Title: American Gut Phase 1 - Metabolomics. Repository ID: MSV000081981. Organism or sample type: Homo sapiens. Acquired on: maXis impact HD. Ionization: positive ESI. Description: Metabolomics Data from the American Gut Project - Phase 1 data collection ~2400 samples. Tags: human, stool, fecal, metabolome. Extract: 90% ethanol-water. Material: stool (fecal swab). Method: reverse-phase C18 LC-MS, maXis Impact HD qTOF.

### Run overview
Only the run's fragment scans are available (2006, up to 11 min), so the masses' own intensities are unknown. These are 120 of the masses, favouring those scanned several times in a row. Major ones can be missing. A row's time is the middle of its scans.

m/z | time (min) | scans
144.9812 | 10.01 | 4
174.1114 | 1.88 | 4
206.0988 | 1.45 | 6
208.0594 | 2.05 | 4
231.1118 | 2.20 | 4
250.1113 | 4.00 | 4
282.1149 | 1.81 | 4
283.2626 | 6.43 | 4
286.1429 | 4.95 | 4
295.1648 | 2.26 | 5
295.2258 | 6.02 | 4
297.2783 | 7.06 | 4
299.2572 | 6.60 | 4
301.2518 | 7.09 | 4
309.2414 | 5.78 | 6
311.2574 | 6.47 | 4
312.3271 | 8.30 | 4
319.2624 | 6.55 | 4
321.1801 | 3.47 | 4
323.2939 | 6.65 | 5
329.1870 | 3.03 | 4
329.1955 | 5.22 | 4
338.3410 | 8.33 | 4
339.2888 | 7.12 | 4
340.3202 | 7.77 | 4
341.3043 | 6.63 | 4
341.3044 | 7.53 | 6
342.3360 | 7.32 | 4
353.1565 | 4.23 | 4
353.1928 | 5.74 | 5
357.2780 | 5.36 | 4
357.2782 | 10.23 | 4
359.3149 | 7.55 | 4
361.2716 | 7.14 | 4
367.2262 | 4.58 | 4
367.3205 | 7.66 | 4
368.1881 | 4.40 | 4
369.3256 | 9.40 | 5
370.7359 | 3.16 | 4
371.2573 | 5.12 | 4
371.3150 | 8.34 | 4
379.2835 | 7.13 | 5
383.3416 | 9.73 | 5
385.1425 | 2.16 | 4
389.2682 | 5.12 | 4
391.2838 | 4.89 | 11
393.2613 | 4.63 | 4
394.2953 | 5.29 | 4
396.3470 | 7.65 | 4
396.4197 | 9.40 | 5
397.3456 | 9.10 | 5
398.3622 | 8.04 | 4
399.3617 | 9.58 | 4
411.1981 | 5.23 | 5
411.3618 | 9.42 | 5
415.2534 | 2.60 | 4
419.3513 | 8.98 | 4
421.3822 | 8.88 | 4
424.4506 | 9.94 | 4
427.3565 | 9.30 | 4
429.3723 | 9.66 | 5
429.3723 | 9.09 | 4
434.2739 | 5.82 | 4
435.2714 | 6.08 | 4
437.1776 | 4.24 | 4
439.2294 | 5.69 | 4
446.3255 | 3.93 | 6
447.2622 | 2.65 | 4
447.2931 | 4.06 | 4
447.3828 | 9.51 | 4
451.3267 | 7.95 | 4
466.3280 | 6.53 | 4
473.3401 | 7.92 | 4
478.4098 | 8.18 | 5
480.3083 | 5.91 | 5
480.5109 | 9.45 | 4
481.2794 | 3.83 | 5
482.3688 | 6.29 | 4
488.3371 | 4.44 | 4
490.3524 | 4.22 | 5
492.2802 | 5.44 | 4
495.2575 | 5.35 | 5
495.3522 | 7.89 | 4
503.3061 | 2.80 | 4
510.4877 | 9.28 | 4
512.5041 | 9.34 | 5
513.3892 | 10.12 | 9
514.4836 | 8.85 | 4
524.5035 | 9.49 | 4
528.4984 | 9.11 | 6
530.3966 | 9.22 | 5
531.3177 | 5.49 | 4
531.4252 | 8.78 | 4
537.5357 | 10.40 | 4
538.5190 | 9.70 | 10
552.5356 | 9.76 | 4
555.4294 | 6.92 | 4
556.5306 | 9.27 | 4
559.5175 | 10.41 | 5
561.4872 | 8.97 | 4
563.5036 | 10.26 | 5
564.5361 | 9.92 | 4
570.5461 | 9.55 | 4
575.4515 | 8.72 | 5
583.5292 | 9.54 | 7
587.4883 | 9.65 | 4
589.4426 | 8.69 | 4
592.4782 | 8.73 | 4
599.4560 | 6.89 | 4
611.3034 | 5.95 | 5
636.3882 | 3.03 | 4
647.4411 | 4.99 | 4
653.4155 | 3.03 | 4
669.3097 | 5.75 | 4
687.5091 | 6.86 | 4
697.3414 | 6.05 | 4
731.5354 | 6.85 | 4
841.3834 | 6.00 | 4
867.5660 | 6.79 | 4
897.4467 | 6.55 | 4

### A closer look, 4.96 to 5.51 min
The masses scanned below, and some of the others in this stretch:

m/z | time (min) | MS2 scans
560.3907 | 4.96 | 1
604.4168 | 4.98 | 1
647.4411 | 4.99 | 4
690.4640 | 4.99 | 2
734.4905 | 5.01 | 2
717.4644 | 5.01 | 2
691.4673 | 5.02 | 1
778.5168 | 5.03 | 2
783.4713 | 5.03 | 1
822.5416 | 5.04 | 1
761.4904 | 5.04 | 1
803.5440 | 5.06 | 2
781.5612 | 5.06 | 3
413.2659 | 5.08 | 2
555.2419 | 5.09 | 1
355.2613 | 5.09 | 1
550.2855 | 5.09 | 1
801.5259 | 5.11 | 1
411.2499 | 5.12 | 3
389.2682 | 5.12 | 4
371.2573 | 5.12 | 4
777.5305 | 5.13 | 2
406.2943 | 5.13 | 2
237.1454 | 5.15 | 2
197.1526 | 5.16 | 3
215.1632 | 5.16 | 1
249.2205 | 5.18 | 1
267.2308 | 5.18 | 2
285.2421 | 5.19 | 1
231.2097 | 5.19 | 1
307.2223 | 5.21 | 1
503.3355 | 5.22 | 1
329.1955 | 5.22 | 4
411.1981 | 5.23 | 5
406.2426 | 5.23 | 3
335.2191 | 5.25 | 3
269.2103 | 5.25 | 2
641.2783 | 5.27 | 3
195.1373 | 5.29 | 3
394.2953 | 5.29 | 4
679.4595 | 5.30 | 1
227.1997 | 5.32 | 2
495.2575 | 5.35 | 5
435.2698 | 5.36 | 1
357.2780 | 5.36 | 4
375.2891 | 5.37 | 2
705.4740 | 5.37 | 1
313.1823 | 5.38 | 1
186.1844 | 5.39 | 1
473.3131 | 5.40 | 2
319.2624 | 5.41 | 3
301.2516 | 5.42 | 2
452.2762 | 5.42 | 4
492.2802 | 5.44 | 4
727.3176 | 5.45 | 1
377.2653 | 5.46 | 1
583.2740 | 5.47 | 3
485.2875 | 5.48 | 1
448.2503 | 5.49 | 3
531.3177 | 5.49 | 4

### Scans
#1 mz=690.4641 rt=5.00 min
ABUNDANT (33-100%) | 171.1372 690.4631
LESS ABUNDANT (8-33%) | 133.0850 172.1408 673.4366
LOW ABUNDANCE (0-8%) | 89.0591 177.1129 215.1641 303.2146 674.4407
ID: Mass differences fit NH3 to 673.4366. Likely CCCCCCCC(=O)OCCOCCOCCOCCOCCOCCOCCOCCOCCOCCOCCOCCO (C32H64O14, [M+NH4]+). Confidence 0.78. Class: Fatty Acyls.
Ranked candidates for C32H64O14 [M+NH4]+: CCCCCCCC(=O)OCCOCCOCCOCCOCCOCCOCCOCCOCCOCCOCCOCCO 0.78; something else 0.22

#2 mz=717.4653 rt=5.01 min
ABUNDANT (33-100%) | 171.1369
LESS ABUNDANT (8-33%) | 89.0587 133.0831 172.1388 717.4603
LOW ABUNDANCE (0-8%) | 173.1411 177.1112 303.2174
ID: Likely CCCCCCCC(=O)OCCOCCOCCOCCOCCOCCOCCOCCOCCOCCOCCOCCOCCO (C34H68O15, [M+H]+). Confidence 0.74. Class: Fatty Acyls.
Ranked candidates for C34H68O15 [M+H]+: CCCCCCCC(=O)OCCOCCOCCOCCOCCOCCOCCOCCOCCOCCOCCOCCOCCO 0.74; something else 0.26

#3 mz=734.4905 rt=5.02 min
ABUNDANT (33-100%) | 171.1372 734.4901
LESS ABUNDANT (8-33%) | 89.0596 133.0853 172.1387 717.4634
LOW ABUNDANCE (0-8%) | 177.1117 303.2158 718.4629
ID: Comes out with scan 2, and together they fit one molecule, C34H68O15, as [M+H]+ there and [M+NH4]+ here. Mass differences fit NH3 to 717.4634. Fragments: 717.4634 C34H69O15+, 171.1372 C10H19O2+, 133.0853 C6H13O3+, 89.0596 C4H9O2+. Likely CCCCCCCC(=O)OCCOCCOCCOCCOCCOCCOCCOCCOCCOCCOCCOCCOCCO (C34H68O15, [M+NH4]+). Confidence 0.74. Class: Fatty Acyls.
Ranked candidates for C34H68O15 [M+NH4]+: CCCCCCCC(=O)OCCOCCOCCOCCOCCOCCOCCOCCOCCOCCOCCOCCOCCO 0.74; CCCCC(CC)C(=O)OCCOCCOCCOCCOCCOCCOCCOCCOCCOCCOCCOCCOCCO 0.04; something else 0.22

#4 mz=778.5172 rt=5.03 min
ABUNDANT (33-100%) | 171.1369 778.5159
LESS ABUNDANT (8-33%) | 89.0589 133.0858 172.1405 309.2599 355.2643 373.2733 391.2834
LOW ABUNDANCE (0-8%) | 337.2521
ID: [M+NH4]+ of C36H72O16; best candidate, uncertain: CCCCCCCC(=O)OCCOCCOCCOCCOCCOCCOCCOCCOCCOCCOCCOCCOCCOCCO. Confidence 0.69. Class: Fatty Acyls.
Ranked candidates for C36H72O16 [M+NH4]+: CCCCCCCC(=O)OCCOCCOCCOCCOCCOCCOCCOCCOCCOCCOCCOCCOCCOCCO 0.69; CCCCC(CC)C(=O)OCCOCCOCCOCCOCCOCCOCCOCCOCCOCCOCCOCCOCCOCCO 0.04; something else 0.27

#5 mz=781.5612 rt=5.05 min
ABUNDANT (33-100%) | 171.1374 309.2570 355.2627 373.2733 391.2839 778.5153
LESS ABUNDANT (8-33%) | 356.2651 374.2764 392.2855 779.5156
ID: The ion is C48H77O8+. Confidence 1.00. Class: Steroids and steroid derivatives.

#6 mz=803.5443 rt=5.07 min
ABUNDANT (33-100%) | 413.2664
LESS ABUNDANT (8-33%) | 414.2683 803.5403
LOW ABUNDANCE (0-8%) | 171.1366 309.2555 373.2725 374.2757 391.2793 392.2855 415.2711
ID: The ion is C48H76NaO8+. Confidence 1.00. Class: Steroids and steroid derivatives.

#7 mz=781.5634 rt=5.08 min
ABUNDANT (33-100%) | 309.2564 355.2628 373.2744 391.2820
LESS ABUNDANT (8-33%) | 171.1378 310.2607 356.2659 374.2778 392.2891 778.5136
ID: Peaks explained: 391.2820 C24H39O4+, 355.2628 C24H35O2+. The ion is C48H77O8+. Confidence 1.00. Class: Steroids and steroid derivatives.

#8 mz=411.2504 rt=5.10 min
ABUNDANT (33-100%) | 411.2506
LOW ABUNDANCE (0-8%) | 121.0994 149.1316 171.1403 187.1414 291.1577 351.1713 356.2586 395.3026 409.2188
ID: Ion formula probably C24H36NaO4+. A better scan would help confirm this.

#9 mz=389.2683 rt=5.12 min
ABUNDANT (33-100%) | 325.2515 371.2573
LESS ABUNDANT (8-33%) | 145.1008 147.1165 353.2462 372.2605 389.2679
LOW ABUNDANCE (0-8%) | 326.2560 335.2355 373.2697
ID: Fragment formulas: 371.2573 C24H35O3+, 353.2462 C24H33O2+, 335.2355 C24H31O+, 325.2515 C23H33O+, 147.1165 C11H15+, 145.1008 C11H13+. The ion is C24H37O4+. Confidence 1.00. Class: Steroids and steroid derivatives.

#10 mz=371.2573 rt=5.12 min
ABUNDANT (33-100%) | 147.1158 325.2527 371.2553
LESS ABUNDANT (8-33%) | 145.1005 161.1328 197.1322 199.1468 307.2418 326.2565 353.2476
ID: Fragment formulas: 353.2476 C24H33O2+, 325.2527 C23H33O+, 147.1158 C11H15+. The ion is C24H35O3+. Confidence 1.00. Class: Steroids and steroid derivatives. May be an in-source fragment.

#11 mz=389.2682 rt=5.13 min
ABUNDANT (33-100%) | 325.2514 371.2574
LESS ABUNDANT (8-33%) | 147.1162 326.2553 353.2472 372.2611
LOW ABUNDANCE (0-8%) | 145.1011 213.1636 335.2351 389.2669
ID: Peaks explained: 371.2574 C24H35O3+, 325.2514 C23H33O+. The ion is C24H37O4+. Confidence 1.00. Class: Steroids and steroid derivatives.

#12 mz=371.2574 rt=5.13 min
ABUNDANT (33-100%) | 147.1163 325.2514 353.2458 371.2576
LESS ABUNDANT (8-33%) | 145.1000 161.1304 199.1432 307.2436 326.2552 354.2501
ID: The ion is C24H35O3+. Confidence 1.00. Class: Steroids and steroid derivatives. May be an in-source fragment.

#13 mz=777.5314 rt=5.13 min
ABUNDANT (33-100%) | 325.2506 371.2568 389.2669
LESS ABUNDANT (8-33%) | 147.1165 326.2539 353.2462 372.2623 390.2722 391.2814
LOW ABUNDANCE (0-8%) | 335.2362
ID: The ion is C48H73O8+. Confidence 1.00. Class: Steroids and steroid derivatives.

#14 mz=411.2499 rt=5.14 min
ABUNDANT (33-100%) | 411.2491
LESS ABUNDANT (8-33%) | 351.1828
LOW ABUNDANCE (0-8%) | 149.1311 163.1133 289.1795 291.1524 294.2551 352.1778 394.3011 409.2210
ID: Ion formula probably C24H36NaO4+. A better scan would help confirm this.

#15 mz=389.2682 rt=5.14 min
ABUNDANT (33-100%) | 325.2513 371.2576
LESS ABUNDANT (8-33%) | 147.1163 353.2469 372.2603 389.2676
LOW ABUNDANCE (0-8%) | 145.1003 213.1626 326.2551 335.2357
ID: The ion is C24H37O4+. Confidence 1.00. Class: Steroids and steroid derivatives.

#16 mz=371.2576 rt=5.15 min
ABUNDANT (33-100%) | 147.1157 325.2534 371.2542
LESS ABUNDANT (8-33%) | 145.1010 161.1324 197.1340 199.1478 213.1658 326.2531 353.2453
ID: Fragment formulas: 353.2453 C24H33O2+, 325.2534 C23H33O+, 199.1478 C15H19+, 161.1324 C12H17+, 147.1157 C11H15+, 145.1010 C11H13+. The ion is C24H35O3+. Confidence 1.00. Class: Steroids and steroid derivatives. May be an in-source fragment.

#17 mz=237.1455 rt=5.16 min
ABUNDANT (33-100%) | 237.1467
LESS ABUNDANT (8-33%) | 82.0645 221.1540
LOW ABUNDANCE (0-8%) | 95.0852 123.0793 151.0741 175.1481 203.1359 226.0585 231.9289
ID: The ion is C12H22NaO3+. This ion alone may not settle the call.

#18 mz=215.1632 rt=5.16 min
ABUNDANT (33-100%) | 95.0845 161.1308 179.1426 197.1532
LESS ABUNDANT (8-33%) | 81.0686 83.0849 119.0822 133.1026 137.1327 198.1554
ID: Fragments: 197.1532 C12H21O2+, 179.1426 C12H19O+, 161.1308 C12H17+, 137.1327 C10H17+, 95.0845 C7H11+, 81.0686 C6H9+. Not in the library, but it fragments like 3-hydroxylauric acid (CCCCCCCCCC(O)CC(=O)O) offset by -2.0157 = -H2. So [M+H]+ of C12H22O3. The formula is firmer than the structure.

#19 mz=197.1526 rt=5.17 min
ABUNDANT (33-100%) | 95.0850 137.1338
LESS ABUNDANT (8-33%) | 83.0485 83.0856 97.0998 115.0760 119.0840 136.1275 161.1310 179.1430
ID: Appears at about the same time as scan 18, and together they fit one molecule, C12H22O3, as [M+H]+ there and [M+H-H2O]+ here. That would make the ion C12H21O2+.
Ranked candidates for C12H20O2 [M+H]+: Isobornyl acetate, CC(=O)OC1CC2CCC1(C)C2(C)C 0.18; P-Menth-1-en-9-yl acetate, CC(=O)OCC(C)C1CC=C(C)CC1 0.10; 3,4,5-Trimethyl-5-pentyl-5H-furan-2-one, CCCCCC1(C)OC(=O)C(C)=C1C 0.04; something else 0.68

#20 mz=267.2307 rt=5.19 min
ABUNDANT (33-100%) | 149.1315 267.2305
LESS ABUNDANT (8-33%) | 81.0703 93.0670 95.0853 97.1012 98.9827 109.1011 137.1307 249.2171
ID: The ion is C17H31O2+. Confidence 0.99.

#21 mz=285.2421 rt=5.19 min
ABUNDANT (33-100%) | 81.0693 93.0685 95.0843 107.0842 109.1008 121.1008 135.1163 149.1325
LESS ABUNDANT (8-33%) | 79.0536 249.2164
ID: Assigned ions: 95.0843 C7H11+, 81.0693 C6H9+. The ion is C17H33O3+. Confidence 0.99.

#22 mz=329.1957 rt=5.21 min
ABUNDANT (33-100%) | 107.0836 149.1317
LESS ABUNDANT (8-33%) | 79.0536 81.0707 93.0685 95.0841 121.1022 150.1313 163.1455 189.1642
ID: Mass differences fit C6H12O6 to 149.1317. Ion C17H29O6+, likely [M+H]+ of C17H28O6; structure open. Confidence 0.85. Class: Carboxylic acids and derivatives.

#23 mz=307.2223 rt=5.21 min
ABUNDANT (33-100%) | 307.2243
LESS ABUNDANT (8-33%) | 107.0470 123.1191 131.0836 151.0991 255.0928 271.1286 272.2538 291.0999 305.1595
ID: Ion formula probably C17H32NaO3+. This ion alone may not settle the call.

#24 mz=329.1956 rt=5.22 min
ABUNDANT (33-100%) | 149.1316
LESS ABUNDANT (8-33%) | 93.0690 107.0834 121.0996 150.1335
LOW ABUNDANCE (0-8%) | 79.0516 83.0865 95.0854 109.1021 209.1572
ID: Mass differences fit C6H12O6 to 149.1316. Ion C17H29O6+, likely [M+H]+ of C17H28O6; structure open. A better scan would help confirm this. Confidence 0.88.

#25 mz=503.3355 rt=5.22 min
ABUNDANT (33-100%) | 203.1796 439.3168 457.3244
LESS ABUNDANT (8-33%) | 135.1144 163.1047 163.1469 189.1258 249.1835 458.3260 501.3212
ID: The ion is C30H47O6+. Confidence 0.96.
Ranked candidates for C30H46O6 [M+H]+: Medicagenic acid, CC1(C)CCC2(C(=O)O)CCC3(C)C(=CCC4C5(C)CC(O)C(O)C(C)(C(=O)O)C5CCC43C)C2C1 0.22; C=C(CO)C1CCC2(C(=O)O)CCC3(C)C(CCC4C5(C)CCC(O)C(C)(C(=O)O)C5CCC43C)C12 0.03; something else 0.75

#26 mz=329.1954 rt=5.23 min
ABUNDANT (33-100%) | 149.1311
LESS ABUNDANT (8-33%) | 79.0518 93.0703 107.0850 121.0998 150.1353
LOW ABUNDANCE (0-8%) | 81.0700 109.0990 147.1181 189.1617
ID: Mass differences fit C6H12O6 to 149.1311. Ion C17H29O6+, likely [M+H]+ of C17H28O6; structure open. Confidence 0.86. Class: Carboxylic acids and derivatives.

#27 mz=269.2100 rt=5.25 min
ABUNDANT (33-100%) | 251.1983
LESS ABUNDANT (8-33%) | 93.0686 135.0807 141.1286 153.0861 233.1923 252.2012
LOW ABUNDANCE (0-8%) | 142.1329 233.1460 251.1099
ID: Mass differences fit H2O to 251.1983. Assigned ions: 251.1983 C16H27O2+, 135.0807 C9H11O+, 93.0686 C7H9+. Ion formula probably C16H29O3+. Confidence 0.83.
Ranked candidates for C16H28O3 [M+H]+: Pseudopyronine A, CCCCCCC1=C(O)CC(CCCCC)OC1=O 0.05; 3-oxo-2-pentyl-cyclopentanehexanoic acid, CCCCCC1C(=O)CCC1CCCCCC(=O)O 0.04; something else 0.91

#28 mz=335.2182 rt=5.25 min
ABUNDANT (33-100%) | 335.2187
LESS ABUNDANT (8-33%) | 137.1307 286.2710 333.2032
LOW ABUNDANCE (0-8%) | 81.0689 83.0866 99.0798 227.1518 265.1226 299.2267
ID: Ion formula probably C18H32NaO4+. A better scan would help confirm this.

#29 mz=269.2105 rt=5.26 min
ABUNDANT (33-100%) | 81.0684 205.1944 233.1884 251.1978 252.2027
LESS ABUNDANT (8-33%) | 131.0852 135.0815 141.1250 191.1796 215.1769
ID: The ion is C16H29O3+. Confidence 0.91.

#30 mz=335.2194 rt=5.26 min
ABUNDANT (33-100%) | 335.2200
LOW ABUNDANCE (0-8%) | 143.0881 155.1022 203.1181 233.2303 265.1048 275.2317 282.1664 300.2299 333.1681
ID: Ion formula probably C18H32NaO4+. A better scan would help confirm this.

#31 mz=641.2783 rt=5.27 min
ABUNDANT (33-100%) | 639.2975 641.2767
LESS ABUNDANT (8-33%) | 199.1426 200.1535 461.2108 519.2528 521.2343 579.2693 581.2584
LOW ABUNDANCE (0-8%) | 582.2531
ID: Mass differences fit C2H4O2 to 581.2584, C6H12O6 to 461.2108. Ion formula probably C29H46NaO14+. A better scan would help confirm this.

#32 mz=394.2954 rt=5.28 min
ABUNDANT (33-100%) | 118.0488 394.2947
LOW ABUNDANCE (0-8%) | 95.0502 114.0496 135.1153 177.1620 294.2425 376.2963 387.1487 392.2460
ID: Ion formula probably C23H40NO4+. Confidence 0.52.

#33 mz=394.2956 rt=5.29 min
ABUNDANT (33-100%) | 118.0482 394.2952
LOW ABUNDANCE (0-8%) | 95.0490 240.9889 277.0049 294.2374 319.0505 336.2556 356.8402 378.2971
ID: Ion formula probably C23H40NO4+. Confidence 0.57.

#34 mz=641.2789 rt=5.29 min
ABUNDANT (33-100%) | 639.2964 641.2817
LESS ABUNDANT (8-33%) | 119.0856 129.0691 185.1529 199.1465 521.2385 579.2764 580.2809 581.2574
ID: Mass differences fit C2H4O2 to 581.2574. Low-mass fragments fit 129.0691 C10H9+, 119.0856 C9H11+.

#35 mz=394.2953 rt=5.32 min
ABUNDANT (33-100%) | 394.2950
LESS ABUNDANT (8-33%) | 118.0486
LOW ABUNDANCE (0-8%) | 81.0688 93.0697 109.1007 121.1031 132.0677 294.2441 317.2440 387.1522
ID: Ion formula probably C23H40NO4+. Confidence 0.83.

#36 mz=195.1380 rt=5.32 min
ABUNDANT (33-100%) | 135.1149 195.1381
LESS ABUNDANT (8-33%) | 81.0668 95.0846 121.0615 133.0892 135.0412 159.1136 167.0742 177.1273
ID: Mass differences fit H2O to 177.1273. The ion is C12H19O2+. A better scan would help confirm this.

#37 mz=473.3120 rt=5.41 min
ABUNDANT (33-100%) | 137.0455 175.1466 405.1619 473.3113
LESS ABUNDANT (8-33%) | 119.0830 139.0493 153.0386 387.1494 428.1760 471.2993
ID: Not annotated.

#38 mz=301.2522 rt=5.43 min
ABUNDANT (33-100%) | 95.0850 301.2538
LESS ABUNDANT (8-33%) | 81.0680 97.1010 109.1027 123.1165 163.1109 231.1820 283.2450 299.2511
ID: The ion is C21H33O+. Confidence 0.95.
Ranked candidates for C21H32O [M+H]+: Allylestrenol, C=CCC1(O)CCC2C3CCC4=CCCCC4C3CCC21C 0.47; COC=C1CCC2C3(C)CCCC(C)(C)C3CCC23C=CC13 0.09; CC1(C)CCCC2(C)C1=CCC1C3CC(=O)CC3(C)CCC12 0.07; something else 0.37

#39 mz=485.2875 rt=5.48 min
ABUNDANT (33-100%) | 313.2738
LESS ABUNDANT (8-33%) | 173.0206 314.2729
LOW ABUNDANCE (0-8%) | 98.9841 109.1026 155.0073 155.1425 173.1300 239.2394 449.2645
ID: Level 3: C22H45O9P | [M+H]+ | LPG 16:0 or isomer. Class: lysophosphatidylglycerol.

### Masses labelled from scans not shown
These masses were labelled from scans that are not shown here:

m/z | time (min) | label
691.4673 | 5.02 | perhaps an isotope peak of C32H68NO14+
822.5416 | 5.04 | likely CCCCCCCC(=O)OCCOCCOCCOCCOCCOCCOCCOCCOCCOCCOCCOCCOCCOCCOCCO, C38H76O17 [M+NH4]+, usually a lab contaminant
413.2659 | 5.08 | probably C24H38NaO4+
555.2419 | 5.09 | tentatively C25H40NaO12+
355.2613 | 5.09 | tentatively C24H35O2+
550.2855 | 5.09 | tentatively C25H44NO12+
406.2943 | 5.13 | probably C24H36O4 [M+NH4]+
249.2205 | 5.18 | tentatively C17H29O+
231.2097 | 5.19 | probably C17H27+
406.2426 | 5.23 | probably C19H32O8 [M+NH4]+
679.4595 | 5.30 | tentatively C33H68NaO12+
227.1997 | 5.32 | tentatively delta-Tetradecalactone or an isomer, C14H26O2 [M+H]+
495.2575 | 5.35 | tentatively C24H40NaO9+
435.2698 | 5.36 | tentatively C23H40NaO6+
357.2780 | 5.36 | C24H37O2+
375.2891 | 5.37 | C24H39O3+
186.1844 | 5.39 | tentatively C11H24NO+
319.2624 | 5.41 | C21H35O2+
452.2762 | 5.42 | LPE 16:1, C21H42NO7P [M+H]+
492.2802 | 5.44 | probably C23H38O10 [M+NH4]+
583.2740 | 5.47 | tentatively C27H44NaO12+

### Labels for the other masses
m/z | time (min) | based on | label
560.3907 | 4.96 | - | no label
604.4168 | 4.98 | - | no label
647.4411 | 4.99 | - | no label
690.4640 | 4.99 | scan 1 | likely CCCCCCCC(=O)OCCOCCOCCOCCOCCOCCOCCOCCOCCOCCOCCOCCO, C32H64O14 [M+NH4]+, usually a lab contaminant
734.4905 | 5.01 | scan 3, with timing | probably [M+NH4]+ of the molecule that gives 717.4644 (C34H68O15), usually a lab contaminant
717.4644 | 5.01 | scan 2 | likely CCCCCCCC(=O)OCCOCCOCCOCCOCCOCCOCCOCCOCCOCCOCCOCCOCCO, C34H68O15 [M+H]+, usually a lab contaminant
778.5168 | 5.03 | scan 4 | tentatively CCCCCCCC(=O)OCCOCCOCCOCCOCCOCCOCCOCCOCCOCCOCCOCCOCCOCCO, C36H72O16 [M+NH4]+, usually a lab contaminant
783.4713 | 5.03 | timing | probably [M+Na]+ of the molecule that gives 778.5168 (C36H72O16), usually a lab contaminant
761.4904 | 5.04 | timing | probably [M+H]+ of the molecule that gives 778.5168 (C36H72O16), usually a lab contaminant
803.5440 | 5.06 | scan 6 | C48H76NaO8+
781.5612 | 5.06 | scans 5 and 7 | C48H77O8+
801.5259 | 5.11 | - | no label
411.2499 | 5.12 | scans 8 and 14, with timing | probably [M+Na]+ of the molecule that gives 406.2943 (C24H36O4)
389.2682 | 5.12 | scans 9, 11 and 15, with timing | probably [M+H]+ of the molecule that gives 406.2943 (C24H36O4)
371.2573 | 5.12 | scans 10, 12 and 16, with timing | probably [M+H-H2O]+ of the molecule that gives 406.2943 (C24H36O4)
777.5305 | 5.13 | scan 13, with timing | probably [2M+H]+ of the molecule that gives 406.2943 (C24H36O4)
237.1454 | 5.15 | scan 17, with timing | probably [M+Na]+ of the molecule that gives 215.1632 (C12H22O3)
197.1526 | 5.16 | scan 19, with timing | probably [M+H-H2O]+ of the molecule that gives 215.1632 (C12H22O3)
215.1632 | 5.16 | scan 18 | probably C12H22O3 [M+H]+
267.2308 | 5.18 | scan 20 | C17H31O2+
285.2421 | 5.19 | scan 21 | C17H33O3+
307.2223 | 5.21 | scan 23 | tentatively C17H32NaO3+
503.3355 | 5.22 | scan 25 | C30H47O6+
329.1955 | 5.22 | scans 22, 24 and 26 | probably C17H28O6 [M+H]+
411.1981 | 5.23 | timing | probably [M+Na]+ of the molecule that gives 406.2426 (C19H32O8)
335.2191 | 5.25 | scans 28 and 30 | tentatively C18H32NaO4+
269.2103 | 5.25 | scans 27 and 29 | tentatively C16H29O3+
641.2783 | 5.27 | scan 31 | tentatively C29H46NaO14+
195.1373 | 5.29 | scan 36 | probably C12H19O2+
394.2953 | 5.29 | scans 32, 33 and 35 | tentatively C23H40NO4+
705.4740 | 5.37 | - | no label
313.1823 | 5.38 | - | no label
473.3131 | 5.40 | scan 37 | no label
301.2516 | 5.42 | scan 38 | C21H33O+
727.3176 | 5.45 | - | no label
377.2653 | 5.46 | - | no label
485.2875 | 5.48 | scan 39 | tentatively LPG 16:0 or an isomer, C22H45O9P [M+H]+
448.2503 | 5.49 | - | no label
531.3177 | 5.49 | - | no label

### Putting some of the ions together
- At 5.01 min, 2 masses probably come from one molecule, likely CCCCCCCC(=O)OCCOCCOCCOCCOCCOCCOCCOCCOCCOCCOCCOCCOCCO (C34H68O15), usually a lab contaminant: 717.4644 [M+H]+ and 734.4905 [M+NH4]+.
- At 5.03 min, 3 masses probably come from one molecule, tentatively CCCCCCCC(=O)OCCOCCOCCOCCOCCOCCOCCOCCOCCOCCOCCOCCOCCOCCO (C36H72O16), usually a lab contaminant: 778.5168 [M+NH4]+, 761.4904 [M+H]+ and 783.4713 [M+Na]+.
- At 5.13 min, 5 masses probably come from one molecule, C24H36O4: 406.2943 [M+NH4]+, 389.2682 [M+H]+, 411.2499 [M+Na]+, 371.2573 [M+H-H2O]+ and 777.5305 [2M+H]+.
- At 5.16 min, 3 masses probably come from one molecule, C12H22O3: 215.1632 [M+H]+, 237.1454 [M+Na]+ and 197.1526 [M+H-H2O]+.
- At 5.23 min, 2 masses probably come from one molecule, C19H32O8: 406.2426 [M+NH4]+ and 411.1981 [M+Na]+.